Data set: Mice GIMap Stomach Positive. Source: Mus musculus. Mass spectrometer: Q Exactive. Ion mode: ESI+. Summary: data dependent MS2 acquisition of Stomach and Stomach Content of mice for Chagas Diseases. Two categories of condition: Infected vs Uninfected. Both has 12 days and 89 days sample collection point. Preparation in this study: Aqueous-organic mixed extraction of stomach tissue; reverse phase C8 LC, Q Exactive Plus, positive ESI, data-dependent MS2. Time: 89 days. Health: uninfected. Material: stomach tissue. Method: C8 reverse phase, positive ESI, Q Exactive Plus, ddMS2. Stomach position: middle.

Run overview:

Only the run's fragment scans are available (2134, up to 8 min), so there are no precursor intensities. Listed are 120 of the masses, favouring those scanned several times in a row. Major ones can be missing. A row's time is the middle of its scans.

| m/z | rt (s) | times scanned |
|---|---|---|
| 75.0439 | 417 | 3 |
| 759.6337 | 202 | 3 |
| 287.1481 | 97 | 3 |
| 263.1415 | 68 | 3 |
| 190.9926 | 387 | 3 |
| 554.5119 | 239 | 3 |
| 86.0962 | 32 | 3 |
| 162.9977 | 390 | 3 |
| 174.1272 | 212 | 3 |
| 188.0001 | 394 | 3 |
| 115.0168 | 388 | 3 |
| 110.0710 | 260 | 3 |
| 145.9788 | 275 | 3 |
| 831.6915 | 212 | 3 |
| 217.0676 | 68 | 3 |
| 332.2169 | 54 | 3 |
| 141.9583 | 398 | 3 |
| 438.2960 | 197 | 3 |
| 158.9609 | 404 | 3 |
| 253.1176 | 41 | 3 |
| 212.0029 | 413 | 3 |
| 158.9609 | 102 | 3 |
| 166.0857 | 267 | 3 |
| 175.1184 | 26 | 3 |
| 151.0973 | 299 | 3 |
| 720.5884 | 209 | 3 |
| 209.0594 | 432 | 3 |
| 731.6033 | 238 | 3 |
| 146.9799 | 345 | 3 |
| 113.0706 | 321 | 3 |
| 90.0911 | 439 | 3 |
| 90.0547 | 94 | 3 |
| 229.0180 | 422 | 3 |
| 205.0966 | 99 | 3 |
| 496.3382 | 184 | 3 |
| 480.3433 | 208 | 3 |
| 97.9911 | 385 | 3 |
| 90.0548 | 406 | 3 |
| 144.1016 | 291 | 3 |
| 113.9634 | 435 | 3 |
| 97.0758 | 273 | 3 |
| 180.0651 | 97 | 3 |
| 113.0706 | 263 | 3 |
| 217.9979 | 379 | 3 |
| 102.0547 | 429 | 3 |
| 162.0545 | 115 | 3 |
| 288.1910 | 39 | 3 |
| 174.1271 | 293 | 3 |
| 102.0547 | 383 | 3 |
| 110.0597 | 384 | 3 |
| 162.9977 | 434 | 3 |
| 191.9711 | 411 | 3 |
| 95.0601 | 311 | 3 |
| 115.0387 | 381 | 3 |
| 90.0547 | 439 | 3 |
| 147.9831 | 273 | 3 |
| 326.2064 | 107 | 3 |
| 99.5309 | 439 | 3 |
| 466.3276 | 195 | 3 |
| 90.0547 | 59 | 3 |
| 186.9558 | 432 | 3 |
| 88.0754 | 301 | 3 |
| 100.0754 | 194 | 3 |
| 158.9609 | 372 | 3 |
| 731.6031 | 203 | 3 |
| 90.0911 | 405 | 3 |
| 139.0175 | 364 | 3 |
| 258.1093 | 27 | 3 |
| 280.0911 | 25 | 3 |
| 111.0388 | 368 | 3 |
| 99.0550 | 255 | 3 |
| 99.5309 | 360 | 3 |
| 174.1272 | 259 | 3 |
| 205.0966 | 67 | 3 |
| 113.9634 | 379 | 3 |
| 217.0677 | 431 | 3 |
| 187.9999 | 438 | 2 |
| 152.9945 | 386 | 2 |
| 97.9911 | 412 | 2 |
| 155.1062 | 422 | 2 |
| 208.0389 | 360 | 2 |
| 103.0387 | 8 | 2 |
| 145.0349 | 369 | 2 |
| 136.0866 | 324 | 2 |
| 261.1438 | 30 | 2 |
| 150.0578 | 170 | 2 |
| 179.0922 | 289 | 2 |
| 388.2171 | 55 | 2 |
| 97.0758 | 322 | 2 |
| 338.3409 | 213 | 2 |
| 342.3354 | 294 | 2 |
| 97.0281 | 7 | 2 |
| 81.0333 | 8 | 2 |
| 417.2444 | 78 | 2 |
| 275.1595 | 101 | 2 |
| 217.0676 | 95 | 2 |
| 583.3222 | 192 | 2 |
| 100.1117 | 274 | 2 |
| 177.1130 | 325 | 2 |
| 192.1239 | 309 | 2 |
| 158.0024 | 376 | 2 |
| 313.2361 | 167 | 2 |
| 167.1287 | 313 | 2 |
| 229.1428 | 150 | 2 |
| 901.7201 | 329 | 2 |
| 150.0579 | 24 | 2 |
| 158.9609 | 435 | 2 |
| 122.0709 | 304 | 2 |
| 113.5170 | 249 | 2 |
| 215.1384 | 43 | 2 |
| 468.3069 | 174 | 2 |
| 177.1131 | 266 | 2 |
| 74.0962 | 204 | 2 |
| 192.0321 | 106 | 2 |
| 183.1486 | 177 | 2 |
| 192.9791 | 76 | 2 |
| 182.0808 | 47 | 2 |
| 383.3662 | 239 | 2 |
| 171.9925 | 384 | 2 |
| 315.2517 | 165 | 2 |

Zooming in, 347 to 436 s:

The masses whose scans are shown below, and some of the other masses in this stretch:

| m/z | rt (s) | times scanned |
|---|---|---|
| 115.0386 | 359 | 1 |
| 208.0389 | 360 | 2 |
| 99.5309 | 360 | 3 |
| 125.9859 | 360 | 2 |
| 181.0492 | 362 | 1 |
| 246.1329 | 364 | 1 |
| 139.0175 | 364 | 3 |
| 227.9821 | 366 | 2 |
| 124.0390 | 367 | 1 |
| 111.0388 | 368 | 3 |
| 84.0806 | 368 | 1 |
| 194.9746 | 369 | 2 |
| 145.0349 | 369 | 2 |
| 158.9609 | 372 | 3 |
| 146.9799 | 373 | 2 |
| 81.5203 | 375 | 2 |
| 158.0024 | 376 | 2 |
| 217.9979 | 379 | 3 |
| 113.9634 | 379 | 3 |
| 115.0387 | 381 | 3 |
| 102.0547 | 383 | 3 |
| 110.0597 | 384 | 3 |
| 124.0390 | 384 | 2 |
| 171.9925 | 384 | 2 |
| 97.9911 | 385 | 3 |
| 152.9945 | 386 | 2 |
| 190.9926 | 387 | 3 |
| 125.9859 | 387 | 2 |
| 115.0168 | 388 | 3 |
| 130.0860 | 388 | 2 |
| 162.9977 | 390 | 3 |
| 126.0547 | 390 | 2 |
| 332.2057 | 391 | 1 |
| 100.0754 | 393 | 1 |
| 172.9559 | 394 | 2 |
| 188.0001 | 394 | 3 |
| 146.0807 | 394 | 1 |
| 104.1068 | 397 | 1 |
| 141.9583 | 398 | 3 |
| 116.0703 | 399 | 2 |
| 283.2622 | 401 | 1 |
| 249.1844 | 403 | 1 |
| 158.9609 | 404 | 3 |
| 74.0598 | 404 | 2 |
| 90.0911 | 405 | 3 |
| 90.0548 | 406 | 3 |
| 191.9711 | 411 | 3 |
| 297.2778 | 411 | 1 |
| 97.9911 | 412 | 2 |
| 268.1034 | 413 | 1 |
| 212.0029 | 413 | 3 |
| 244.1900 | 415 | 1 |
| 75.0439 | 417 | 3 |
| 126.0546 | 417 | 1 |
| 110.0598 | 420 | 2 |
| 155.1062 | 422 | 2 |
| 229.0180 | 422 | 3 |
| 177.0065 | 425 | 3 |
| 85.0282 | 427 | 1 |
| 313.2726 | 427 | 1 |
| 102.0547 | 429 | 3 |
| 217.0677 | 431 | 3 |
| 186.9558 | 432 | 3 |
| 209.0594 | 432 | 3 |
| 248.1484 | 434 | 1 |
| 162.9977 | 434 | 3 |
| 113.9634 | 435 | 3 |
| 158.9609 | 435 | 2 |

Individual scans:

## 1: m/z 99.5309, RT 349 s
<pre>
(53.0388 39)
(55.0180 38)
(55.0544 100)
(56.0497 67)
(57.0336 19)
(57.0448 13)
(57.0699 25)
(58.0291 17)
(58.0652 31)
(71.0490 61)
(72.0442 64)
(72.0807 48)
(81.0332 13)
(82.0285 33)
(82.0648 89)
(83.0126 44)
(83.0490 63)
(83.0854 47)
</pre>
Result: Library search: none. No formula scored well.

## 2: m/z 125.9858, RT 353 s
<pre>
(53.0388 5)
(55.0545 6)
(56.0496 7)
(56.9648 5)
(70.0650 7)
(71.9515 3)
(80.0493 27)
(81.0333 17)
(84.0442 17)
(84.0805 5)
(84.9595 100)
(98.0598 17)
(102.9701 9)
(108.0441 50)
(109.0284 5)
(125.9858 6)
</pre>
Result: Reads as calcium adduct ion (CaC3H4NO2+). Estimated probability 0.65.

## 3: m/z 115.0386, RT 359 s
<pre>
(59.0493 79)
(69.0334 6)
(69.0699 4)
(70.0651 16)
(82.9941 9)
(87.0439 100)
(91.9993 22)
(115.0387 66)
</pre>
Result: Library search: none. No formula scored well. Precursor loses CO to 87.0439. Low-mass fragments fit 87.0439 C4H7O2+, 69.0334 C4H5O+, 59.0493 C3H7O+.

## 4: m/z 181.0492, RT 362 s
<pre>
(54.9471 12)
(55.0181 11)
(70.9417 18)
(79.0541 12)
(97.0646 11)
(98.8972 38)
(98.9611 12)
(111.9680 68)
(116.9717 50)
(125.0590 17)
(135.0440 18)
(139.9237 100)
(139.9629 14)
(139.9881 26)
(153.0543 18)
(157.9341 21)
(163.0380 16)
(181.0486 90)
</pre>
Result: Ion formula probably C9H9O4+. Some main peaks are unassigned, so the spectrum may be mixed.

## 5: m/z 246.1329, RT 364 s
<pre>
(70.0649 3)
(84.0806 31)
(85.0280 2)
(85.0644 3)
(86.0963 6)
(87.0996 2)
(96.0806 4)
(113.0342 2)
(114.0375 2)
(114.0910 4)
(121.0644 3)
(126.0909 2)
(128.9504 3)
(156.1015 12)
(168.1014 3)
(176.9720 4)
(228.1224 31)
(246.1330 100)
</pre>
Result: The ion is C11H20NO5+. Estimated probability 0.99.
Annotated peaks:
  70.0649 C4H8N+ loss of C7H12O5
  84.0806 C5H10N+ loss of C6H10O5
  85.0280 C4H5O2+ loss of C7H15NO3
  85.0644 C5H9O+ loss of C6H11NO4
  86.0963 C5H12N+ loss of C6H8O5
  96.0806 C6H10N+ loss of C5H10O5
  114.0910 C6H12NO+ loss of C5H8O4
  121.0644 C8H9O+
  126.0909 C7H12NO+ loss of C4H8O4
  156.1015 C8H14NO2+ loss of C3H6O3
  168.1014 C9H14NO2+ loss of C2H6O3
  228.1224 C11H18NO4+ loss of H2O
  246.1330 precursor

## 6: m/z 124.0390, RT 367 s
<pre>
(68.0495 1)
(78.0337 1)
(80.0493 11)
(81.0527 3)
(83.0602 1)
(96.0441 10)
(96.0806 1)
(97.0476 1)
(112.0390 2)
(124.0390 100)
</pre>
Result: The ion is C6H6NO2+. Estimated probability 1.00. Class: Pyridines and derivatives.
Annotated peaks:
  68.0495 C4H6N+ loss of C2O2
  78.0337 C5H4N+ loss of CH2O2
  80.0493 C5H6N+ loss of CO2
  96.0441 C5H6NO+ loss of CO
  124.0390 precursor

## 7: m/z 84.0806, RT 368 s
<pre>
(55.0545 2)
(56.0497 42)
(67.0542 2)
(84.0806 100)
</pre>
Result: The ion is C5H10N+. Estimated probability 1.00.
Annotated peaks:
  55.0545 C4H7+ loss of CH3N
  56.0497 C3H6N+ loss of C2H4
  84.0806 precursor

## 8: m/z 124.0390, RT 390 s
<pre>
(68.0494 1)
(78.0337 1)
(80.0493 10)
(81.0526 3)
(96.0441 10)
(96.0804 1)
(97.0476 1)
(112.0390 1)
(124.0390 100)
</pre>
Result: The ion is C6H6NO2+. Estimated probability 1.00. Class: Pyridines and derivatives.
Annotated peaks:
  68.0494 C4H6N+ loss of C2O2
  78.0337 C5H4N+ loss of CH2O2
  80.0493 C5H6N+ loss of CO2
  96.0441 C5H6NO+ loss of CO
  124.0390 precursor

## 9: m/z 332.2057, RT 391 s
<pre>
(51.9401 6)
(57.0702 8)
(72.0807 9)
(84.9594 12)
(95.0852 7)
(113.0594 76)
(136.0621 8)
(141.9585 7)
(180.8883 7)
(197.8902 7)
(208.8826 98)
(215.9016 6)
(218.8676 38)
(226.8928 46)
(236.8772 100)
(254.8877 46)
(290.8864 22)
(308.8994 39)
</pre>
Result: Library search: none. No formula scored well. Low-mass fragments fit 113.0594 C6H9O2+, 95.0852 C7H11+, 72.0807 C4H10N+, 57.0702 C4H9+.

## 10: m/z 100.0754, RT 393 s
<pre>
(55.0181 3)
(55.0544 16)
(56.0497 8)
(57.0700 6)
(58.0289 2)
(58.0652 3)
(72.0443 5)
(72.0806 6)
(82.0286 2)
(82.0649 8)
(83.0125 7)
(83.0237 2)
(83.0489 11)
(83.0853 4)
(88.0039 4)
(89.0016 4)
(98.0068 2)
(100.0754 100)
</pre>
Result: The ion is C5H10NO+. Estimated probability 1.00.
Annotated peaks:
  55.0181 C3H3O+ loss of C2H7N
  55.0544 C4H7+ loss of CH3NO
  56.0497 C3H6N+ loss of C2H4O
  57.0700 C4H9+ loss of HNCO
  58.0289 C2H4NO+ loss of C3H6
  58.0652 C3H8N+ loss of C2H2O
  72.0443 C3H6NO+ loss of C2H4
  72.0806 C4H10N+ loss of CO
  82.0649 C5H8N+ loss of H2O
  83.0489 C5H7O+ loss of NH3
  100.0754 precursor

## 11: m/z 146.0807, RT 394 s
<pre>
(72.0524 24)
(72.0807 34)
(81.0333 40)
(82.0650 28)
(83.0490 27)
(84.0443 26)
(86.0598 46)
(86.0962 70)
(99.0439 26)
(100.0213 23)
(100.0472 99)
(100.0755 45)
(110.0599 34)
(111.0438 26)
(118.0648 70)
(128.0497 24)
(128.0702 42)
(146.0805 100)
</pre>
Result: Ion formula probably C6H12NO3+. Estimated probability 0.75.
Annotated peaks:
  72.0807 C4H10N+ loss of C2H2O3
  81.0333 C5H5O+
  82.0650 C5H8N+ loss of CH2O2 + H2O
  83.0490 C5H7O+ loss of CH5NO2
  84.0443 C4H6NO+ loss of C2H6O2
  86.0598 C4H8NO+ loss of C2H4O2
  99.0439 C5H7O2+ loss of CH5NO
  100.0755 C5H10NO+ loss of CH2O2
  110.0599 C6H8NO+ loss of 2 H2O
  111.0438 C6H7O2+ loss of H2O + NH3
  128.0702 C6H10NO2+ loss of H2O
  146.0805 precursor

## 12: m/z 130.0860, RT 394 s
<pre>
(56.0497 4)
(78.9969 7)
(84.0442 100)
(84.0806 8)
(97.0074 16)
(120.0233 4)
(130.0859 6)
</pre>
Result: The ion is C6H12NO2+. Estimated probability 1.00.
Annotated peaks:
  84.0442 C4H6NO+ loss of C2H6O
  84.0806 C5H10N+ loss of CH2O2
  130.0859 precursor

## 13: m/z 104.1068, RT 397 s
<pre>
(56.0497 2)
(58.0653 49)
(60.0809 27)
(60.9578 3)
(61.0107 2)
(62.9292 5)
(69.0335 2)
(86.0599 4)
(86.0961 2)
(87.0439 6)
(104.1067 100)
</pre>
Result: Choline, C[N+](C)(C)CCO; C5H14NO, [M]+. No standard was run. Estimated probability 0.97. Class: Organonitrogen compounds.
Annotated peaks:
  58.0653 C3H8N+ dimethyliminium
  60.0809 C3H10N+ protonated trimethylamine
  86.0961 C5H12N+ loss of H2O
  104.1067 precursor
Candidates for C5H14NO [M]+, with the chance of each:
  Choline, C[N+](C)(C)CCO: 0.97
  not listed: 0.03

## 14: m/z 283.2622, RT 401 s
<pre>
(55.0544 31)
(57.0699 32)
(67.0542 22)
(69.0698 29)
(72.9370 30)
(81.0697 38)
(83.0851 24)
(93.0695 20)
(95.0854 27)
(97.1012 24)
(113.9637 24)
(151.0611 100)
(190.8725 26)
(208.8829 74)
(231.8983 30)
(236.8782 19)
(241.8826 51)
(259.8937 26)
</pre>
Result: The ion is C18H35O2+. A better scan would help confirm this. Some main peaks are unassigned, so the spectrum may be mixed.

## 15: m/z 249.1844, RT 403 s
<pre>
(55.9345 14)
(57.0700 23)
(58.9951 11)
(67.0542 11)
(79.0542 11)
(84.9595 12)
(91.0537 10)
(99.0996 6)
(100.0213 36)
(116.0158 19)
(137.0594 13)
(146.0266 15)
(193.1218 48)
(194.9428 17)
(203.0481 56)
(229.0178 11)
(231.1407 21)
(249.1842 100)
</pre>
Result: The ion is C16H25O2+. A better scan would help confirm this.

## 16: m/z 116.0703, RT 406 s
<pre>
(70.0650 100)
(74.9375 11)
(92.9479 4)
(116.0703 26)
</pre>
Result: [M+H]+ of C5H9NO2, probably Proline, O=C(O)C1CCCN1. Estimated probability 0.79. Class: Carboxylic acids and derivatives.
Annotated peaks:
  70.0650 C4H8N+ pyrrolinium (proline/pyrrolidine immonium)
  116.0703 precursor
Candidates for C5H9NO2 [M+H]+, with the chance of each:
  Proline, O=C(O)C1CCCN1: 0.79
  not listed: 0.21

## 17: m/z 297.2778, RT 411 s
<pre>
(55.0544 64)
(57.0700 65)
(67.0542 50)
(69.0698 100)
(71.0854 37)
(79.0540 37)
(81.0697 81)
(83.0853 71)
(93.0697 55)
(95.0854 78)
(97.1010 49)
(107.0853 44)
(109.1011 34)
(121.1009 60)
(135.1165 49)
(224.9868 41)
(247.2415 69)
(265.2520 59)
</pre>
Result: A weak lead: FA 18:1 methyl ester, C19H36O2, [M+H]+. Estimated probability 0.65.
Annotated peaks:
  55.0544 C4H7+
  57.0700 C4H9+
  67.0542 C5H7+
  69.0698 C5H9+
  71.0854 C5H11+
  79.0540 C6H7+
  81.0697 C6H9+
  83.0853 C6H11+
  93.0697 C7H9+
  95.0854 C7H11+
  97.1010 C7H13+
  107.0853 C8H11+
  109.1011 C8H13+ loss of C11H24O2
  121.1009 C9H13+
  135.1165 C10H15+
  247.2415 C18H31+
  265.2520 C18H33O+ loss of CH4O

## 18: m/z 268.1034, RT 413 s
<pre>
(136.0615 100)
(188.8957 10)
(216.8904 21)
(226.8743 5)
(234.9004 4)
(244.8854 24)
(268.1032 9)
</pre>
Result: Likely Adenosine, Nc1ncnc2c1ncn2C1OC(CO)C(O)C1O or a close isomer (C10H13N5O4, [M+H]+). Estimated probability 0.74. Class: Purine nucleosides.
Annotated peaks:
  136.0615 C5H6N5+ loss of C5H8O4
  268.1032 precursor
Candidates for C10H13N5O4 [M+H]+, with the chance of each:
  Adenosine, Nc1ncnc2c1ncn2C1OC(CO)C(O)C1O: 0.39
  not listed: 0.61

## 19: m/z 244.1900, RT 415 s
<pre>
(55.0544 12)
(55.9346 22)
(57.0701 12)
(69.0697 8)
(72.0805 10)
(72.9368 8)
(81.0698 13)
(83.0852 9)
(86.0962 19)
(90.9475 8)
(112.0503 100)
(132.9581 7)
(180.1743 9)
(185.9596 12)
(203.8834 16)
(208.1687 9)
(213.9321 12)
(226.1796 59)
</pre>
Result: Ion C13H26NO3+, likely [M+H]+ of C13H25NO3; structure open. Some main peaks are unassigned, so the spectrum may be mixed.

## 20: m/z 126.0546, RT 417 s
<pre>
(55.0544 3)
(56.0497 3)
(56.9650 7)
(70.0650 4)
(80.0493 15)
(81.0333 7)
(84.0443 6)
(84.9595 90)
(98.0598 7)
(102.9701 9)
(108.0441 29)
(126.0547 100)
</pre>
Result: Ion C6H8NO2+, likely [M+H]+ of C6H7NO2; structure open.

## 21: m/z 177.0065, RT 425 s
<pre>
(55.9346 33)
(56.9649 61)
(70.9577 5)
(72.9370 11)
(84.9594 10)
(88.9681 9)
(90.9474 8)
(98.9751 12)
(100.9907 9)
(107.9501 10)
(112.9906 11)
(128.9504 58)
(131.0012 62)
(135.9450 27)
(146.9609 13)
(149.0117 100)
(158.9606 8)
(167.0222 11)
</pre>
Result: Reads as inorganic or metal-containing ion. Estimated probability 0.80.

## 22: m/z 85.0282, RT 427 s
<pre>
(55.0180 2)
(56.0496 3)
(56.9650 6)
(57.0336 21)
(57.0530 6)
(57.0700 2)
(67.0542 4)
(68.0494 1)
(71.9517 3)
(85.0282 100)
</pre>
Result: The ion is C4H5O2+. May be an in-source fragment.

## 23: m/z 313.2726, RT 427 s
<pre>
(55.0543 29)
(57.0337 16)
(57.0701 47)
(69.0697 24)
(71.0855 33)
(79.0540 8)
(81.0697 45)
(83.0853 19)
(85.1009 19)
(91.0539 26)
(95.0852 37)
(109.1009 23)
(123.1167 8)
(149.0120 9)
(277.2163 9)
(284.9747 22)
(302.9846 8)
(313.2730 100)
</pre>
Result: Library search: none. No formula scored well. Low-mass fragments fit 123.1167 C9H15+, 109.1009 C8H13+, 95.0852 C7H11+, 91.0539 C7H7+, 85.1009 C6H13+, 83.0853 C6H11+, 81.0697 C6H9+, 79.0540 C6H7+, 71.0855 C5H11+, 69.0697 C5H9+, 57.0701 C4H9+, 57.0337 C3H5O+, 55.0543 C4H7+. Commonly read as 91.0539 (benzyl or tropylium), though other structures fit.

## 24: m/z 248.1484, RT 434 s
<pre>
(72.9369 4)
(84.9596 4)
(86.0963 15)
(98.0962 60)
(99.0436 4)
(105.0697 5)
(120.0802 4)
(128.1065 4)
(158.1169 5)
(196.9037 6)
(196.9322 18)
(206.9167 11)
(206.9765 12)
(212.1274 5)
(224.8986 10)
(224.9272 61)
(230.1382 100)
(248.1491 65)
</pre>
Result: Ion C11H22NO5+, likely [M+H]+ of C11H21NO5; structure open. Estimated probability 0.88.
Annotated peaks:
  86.0963 C5H12N+ loss of C6H10O5
  98.0962 C6H12N+ loss of C5H10O5
  105.0697 C8H9+
  128.1065 C7H14NO+ loss of C4H8O4
  158.1169 C8H16NO2+ loss of C3H6O3
  212.1274 C11H18NO3+ loss of 2 H2O
  230.1382 C11H20NO4+ loss of H2O
  248.1491 precursor
Candidates for C11H21NO5 [M+H]+, with the chance of each:
  OCC1OC(O)(CN2CCCCC2)C(O)C1O: 0.28
  2-(piperidin-1-ylmethyl)oxane-2,3,4,5-tetrol, OC1COC(O)(CN2CCCCC2)C(O)C1O: 0.12
  OCC1(O)OC(CN2CCCCC2)C(O)C1O: 0.06
  OC1OC(CN2CCCCC2)C(O)C(O)C1O (in silico): 0.04
  not listed: 0.50

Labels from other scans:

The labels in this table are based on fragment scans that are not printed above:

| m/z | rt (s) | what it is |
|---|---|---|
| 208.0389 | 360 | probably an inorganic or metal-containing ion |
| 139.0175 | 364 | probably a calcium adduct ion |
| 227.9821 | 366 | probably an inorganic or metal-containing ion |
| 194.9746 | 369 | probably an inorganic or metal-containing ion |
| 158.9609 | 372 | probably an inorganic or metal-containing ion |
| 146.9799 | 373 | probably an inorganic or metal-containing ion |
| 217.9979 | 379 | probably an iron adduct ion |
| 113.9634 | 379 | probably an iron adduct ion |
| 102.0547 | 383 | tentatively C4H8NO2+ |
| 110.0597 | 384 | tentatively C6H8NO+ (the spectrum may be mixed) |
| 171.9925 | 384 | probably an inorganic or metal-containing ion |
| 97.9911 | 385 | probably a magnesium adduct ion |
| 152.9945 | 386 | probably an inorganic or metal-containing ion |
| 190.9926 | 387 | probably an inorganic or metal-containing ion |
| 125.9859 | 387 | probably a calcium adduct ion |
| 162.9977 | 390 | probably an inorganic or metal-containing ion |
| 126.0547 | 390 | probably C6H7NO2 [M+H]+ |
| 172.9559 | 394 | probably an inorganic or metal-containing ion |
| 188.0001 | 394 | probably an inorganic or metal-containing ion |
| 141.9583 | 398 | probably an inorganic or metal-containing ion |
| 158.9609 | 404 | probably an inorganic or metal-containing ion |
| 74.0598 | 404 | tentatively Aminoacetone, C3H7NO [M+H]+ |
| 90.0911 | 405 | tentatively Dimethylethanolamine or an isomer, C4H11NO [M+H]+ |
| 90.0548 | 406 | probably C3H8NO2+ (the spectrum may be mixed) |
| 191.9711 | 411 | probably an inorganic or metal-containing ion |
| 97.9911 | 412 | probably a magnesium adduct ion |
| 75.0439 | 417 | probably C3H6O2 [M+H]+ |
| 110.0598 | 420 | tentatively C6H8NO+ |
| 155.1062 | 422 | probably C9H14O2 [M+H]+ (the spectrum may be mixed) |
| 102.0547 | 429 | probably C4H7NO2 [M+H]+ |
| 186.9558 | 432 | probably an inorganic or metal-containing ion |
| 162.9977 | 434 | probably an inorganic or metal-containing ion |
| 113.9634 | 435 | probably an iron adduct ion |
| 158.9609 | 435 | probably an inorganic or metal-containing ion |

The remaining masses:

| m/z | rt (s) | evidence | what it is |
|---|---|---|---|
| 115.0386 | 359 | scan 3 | no label |
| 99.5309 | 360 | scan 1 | no label |
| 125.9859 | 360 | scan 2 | probably a calcium adduct ion |
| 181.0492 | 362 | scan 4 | tentatively C9H9O4+ (the spectrum may be mixed) |
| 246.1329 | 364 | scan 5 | C11H20NO5+ |
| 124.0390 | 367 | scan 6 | C6H6NO2+ |
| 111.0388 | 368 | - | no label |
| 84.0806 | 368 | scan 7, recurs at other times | C5H10N+ (perhaps background, or a peak's tail) |
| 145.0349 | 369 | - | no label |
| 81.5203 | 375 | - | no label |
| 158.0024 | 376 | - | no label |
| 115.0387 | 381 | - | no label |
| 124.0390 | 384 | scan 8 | C6H6NO2+ |
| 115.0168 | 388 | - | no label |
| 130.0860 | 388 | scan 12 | C6H12NO2+ |
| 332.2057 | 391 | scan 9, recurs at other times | no label (perhaps background, or a peak's tail) |
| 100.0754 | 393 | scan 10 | C5H10NO+ |
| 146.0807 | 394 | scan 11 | tentatively C6H12NO3+ |
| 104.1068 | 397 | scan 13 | Choline, C5H14NO [M]+ |
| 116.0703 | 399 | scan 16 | likely Proline, C5H9NO2 [M+H]+ |
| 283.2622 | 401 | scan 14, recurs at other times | probably C18H35O2+ (the spectrum may be mixed) (perhaps background, or a peak's tail) |
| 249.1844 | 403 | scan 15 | probably C16H25O2+ |
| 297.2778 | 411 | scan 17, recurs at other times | tentatively FA 18:1 methyl ester, C19H36O2 [M+H]+ (perhaps background, or a peak's tail) |
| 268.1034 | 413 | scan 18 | likely Adenosine or an isomer, C10H13N5O4 [M+H]+ |
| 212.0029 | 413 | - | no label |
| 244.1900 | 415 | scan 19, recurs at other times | probably C13H25NO3 [M+H]+ (the spectrum may be mixed) (perhaps background, or a peak's tail) |
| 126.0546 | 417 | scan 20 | probably C6H7NO2 [M+H]+ |
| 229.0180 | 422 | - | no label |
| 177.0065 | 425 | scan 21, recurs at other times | probably an inorganic or metal-containing ion (perhaps background, or a peak's tail) |
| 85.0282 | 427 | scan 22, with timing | probably [M+H-NH3]+ of the molecule that gives 102.0547 (C4H7NO2) |
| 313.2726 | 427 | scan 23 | no label |
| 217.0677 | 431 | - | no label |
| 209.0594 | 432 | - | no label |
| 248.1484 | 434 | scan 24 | probably C11H21NO5 [M+H]+ |

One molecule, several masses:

- At 429 s, 2 masses probably come from one molecule, C4H7NO2: 102.0547 [M+H]+ and 85.0282 [M+H-NH3]+.